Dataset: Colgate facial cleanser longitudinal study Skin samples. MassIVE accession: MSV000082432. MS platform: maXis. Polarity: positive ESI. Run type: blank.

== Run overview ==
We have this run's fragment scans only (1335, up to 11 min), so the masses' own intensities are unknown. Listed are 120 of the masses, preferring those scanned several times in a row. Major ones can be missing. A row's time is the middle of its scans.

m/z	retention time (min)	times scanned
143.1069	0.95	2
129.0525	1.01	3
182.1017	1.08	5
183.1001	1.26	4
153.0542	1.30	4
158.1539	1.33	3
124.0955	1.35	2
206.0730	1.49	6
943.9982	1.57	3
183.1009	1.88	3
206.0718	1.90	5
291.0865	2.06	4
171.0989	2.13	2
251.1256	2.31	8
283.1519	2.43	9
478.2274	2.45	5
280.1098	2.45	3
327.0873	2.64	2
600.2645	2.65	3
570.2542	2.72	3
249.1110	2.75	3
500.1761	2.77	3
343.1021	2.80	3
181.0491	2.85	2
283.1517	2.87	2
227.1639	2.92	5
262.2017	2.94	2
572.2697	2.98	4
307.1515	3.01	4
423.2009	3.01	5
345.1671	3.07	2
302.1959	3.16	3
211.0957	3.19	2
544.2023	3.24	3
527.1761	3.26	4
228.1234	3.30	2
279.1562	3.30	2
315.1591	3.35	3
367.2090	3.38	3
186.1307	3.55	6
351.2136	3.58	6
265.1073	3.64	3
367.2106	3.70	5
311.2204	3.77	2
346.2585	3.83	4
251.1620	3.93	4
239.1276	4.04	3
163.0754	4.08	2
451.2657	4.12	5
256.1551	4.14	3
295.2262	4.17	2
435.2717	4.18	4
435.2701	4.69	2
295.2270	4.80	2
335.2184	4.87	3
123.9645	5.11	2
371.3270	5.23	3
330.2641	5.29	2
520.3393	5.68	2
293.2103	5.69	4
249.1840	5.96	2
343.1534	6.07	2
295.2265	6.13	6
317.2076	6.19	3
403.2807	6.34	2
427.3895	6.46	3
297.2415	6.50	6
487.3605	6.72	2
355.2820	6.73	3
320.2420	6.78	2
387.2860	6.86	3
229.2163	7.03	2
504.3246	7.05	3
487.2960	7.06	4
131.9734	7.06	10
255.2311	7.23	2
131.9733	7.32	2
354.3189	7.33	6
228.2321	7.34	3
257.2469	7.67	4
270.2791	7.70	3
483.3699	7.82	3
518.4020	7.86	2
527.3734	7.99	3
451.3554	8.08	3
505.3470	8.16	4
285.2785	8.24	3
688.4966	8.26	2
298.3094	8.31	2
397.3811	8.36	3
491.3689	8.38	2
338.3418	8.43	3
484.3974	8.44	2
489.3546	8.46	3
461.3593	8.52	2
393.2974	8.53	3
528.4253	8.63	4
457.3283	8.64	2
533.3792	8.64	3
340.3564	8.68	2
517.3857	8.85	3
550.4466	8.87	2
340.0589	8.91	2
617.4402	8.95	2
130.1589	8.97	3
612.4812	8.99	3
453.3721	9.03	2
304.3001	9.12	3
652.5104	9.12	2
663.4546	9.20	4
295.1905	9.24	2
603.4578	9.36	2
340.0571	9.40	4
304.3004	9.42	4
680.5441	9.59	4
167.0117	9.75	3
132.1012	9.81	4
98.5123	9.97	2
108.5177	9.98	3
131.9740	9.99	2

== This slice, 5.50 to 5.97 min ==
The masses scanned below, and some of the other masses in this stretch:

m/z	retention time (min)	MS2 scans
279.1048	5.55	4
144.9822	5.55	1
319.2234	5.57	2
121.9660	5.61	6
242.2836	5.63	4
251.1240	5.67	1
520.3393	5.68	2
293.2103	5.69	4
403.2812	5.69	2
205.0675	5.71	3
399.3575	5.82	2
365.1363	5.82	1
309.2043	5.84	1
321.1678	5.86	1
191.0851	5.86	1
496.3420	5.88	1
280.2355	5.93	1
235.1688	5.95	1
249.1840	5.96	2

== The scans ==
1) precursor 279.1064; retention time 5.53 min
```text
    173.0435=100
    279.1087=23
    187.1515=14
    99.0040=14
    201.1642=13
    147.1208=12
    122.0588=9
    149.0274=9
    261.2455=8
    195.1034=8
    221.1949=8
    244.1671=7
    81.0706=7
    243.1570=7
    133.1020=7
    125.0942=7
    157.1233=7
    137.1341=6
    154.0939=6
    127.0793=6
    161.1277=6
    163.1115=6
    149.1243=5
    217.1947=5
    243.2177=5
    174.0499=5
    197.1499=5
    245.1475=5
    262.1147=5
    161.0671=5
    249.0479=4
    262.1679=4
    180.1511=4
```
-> Fragments with one fitting formula: 133.1020 C10H13+, 81.0706 C6H9+.

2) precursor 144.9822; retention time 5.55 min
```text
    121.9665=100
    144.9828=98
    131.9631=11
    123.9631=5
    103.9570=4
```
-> Reads as inorganic or metal-containing ion. Confidence 0.80.

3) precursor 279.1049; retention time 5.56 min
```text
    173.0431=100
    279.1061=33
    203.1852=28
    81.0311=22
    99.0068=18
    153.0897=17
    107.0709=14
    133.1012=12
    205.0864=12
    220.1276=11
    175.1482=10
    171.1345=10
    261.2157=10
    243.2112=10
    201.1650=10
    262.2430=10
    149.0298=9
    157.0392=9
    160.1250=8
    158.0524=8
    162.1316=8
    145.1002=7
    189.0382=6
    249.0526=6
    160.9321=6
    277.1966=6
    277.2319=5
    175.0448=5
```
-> Candidate ion formulas, none certain: C15H19O3S+, score 0.27. Fragments with one fitting formula: 133.1012 C10H13+.

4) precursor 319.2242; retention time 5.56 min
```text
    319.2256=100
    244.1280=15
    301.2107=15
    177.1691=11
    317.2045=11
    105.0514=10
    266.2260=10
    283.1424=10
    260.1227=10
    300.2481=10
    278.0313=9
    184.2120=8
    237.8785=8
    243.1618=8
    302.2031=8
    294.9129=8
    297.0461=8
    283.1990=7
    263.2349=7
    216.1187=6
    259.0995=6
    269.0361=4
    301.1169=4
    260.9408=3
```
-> Ion formula probably C20H31O3+. This scan alone may not settle the call.

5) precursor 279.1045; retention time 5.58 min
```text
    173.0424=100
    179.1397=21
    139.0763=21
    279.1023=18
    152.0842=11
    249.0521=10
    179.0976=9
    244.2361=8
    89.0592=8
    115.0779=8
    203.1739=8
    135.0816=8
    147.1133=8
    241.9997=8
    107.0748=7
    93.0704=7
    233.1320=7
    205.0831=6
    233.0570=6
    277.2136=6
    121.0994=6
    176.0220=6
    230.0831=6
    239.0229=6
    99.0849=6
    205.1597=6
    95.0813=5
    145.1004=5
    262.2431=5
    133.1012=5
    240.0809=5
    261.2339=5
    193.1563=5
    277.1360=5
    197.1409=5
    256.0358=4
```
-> Fragments with one fitting formula: 139.0763 C8H11O2+, 135.0816 C9H11O+, 133.1012 C10H13+, 93.0704 C7H9+, 89.0592 C4H9O2+.

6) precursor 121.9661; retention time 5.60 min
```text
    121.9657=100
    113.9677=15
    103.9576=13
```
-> Likely iron adduct ion: FeC2H5NNa+. This scan alone may not settle the call. Confidence 0.85.

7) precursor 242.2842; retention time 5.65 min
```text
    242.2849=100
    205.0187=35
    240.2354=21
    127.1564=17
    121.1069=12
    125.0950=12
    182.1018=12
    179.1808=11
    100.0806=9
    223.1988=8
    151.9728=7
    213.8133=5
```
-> Ion formula probably C16H36N+.

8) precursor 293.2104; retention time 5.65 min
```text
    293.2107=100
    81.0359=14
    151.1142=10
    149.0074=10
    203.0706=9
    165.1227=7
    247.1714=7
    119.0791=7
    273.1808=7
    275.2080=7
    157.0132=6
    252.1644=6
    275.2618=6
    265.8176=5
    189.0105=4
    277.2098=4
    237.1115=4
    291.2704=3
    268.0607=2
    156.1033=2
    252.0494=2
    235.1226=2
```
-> Ion formula probably C18H29O3+. This scan alone may not settle the call.

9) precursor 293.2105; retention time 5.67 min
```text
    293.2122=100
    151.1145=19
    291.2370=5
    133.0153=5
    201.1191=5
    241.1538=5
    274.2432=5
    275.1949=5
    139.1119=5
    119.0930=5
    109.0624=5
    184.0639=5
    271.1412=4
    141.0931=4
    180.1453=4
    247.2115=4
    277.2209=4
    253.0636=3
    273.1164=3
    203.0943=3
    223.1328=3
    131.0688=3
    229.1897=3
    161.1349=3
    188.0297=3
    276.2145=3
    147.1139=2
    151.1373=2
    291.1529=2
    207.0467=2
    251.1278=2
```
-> Ion formula probably C18H29O3+.

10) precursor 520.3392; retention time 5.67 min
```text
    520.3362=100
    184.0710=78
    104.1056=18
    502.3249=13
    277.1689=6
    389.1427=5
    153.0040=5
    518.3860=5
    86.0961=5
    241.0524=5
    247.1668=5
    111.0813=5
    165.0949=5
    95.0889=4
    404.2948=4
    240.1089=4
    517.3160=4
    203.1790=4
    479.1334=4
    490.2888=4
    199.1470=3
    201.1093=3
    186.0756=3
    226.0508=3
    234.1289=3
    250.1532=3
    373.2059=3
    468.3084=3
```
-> lysophosphatidylcholine; LPC 18:2; C26H50NO7P; [M+H]+. The chain is known only by its carbons and double bonds.
Peak assignments:
  520.3362 precursor
  502.3249 C26H49NO6P+ loss of H2O
  490.2888 C24H45NO7P+ loss of C2H6
  468.3084 C22H47NO7P+ loss of C4H4
  404.2948 C21H43NO4P+
  234.1289 C17H16N+
  203.1790 C15H23+
  199.1470 C15H19+
  111.0813 C7H11O+
  104.1056 C5H14NO+
  86.0961 C5H12N+

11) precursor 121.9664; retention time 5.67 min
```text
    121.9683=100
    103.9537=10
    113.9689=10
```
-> Likely iron adduct ion: FeC2H5NNa+. This scan alone may not settle the call. Confidence 0.90.

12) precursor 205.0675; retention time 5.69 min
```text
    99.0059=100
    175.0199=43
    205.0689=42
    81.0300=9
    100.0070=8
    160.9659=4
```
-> Ion formula probably C6H14NaO6+. This scan alone may not settle the call. Confidence 0.87.
Peak assignments:
  205.0689 precursor
  175.0199 C4H8NaO6+ loss of C2H6
  99.0059 C2H4NaO3+
  81.0300 C3H6NaO+

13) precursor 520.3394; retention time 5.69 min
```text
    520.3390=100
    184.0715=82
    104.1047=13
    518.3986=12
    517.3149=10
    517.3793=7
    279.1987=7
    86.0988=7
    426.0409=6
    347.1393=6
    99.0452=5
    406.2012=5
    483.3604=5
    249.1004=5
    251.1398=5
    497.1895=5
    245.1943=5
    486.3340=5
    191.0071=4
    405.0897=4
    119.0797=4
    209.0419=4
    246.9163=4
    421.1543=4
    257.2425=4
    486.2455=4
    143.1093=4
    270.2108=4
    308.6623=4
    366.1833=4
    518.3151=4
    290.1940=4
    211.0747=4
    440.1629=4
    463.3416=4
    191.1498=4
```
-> Tentatively the lipid LPC 18:2 (C26H50NO7P, [M+H]+). Confidence 0.57.
Peak assignments:
  520.3390 precursor
  406.2012 C18H33NO7P+
  251.1398 C11H24O4P+
  211.0747 C14H11O2+
  184.0715 C5H15NO4P+
  99.0452 C5H7O2+

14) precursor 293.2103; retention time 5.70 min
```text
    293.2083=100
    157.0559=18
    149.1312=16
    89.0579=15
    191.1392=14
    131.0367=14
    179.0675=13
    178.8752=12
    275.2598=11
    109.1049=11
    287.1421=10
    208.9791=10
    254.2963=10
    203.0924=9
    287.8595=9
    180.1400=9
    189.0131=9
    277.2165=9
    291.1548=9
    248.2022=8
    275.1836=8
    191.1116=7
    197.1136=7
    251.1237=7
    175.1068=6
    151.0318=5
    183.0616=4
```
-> Ion formula probably C18H29O3+. This scan alone may not settle the call.

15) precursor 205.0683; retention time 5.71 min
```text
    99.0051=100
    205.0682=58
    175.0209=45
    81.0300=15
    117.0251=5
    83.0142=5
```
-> Ion formula probably C6H14NaO6+. This scan alone may not settle the call. Confidence 0.85.
Peak assignments:
  205.0682 precursor
  175.0209 C4H8NaO6+ loss of C2H6
  99.0051 C2H4NaO3+
  81.0300 C3H6NaO+

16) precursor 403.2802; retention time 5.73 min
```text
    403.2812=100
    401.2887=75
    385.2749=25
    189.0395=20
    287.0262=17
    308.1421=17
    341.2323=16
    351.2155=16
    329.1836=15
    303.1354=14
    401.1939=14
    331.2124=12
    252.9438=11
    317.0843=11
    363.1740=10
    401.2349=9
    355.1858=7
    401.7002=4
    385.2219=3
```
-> Ion formula probably C23H40NaO4+. This ion alone may not settle the call. Some main peaks are unassigned, so the spectrum may be mixed.

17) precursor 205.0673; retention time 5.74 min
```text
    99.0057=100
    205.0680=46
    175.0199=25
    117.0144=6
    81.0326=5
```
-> Ion formula probably C6H14NaO6+. This scan alone may not settle the call. Confidence 0.80.
Peak assignments:
  205.0680 precursor
  175.0199 C4H8NaO6+ loss of C2H6
  117.0144 C2H6NaO4+ loss of C4H8O2
  99.0057 C2H4NaO3+
  81.0326 C5H5O+

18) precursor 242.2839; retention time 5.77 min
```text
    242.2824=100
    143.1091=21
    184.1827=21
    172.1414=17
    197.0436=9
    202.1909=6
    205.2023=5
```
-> Ion formula C16H36N+; adduct and structure open.

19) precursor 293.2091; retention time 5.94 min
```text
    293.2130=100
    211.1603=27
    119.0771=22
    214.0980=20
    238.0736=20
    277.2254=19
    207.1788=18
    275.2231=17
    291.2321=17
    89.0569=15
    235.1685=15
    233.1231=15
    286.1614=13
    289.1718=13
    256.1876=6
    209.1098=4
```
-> Ion formula probably C18H29O3+. This scan alone may not settle the call. Some main peaks are unassigned, so the spectrum may be mixed.

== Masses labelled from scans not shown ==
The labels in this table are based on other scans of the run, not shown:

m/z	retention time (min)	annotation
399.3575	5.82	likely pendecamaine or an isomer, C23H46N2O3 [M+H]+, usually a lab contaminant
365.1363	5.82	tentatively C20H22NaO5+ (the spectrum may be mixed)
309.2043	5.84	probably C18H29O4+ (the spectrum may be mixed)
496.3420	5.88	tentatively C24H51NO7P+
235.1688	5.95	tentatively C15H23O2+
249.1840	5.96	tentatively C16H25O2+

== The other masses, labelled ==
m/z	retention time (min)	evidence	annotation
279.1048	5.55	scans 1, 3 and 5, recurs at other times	not assigned (perhaps background, or a peak's tail)
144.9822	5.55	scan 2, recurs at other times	probably an inorganic or metal-containing ion (perhaps background, or a peak's tail)
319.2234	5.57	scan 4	tentatively C20H31O3+
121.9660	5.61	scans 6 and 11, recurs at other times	probably an iron adduct ion (perhaps background, or a peak's tail)
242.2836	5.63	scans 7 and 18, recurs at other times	tentatively C16H36N+ (perhaps background, or a peak's tail)
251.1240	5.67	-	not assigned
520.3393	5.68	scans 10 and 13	LPC 18:2, C26H50NO7P [M+H]+
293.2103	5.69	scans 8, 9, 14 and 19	tentatively C18H29O3+
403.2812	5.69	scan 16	tentatively C23H40NaO4+ (the spectrum may be mixed)
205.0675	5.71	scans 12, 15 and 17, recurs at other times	tentatively C6H14NaO6+ (perhaps background, or a peak's tail)
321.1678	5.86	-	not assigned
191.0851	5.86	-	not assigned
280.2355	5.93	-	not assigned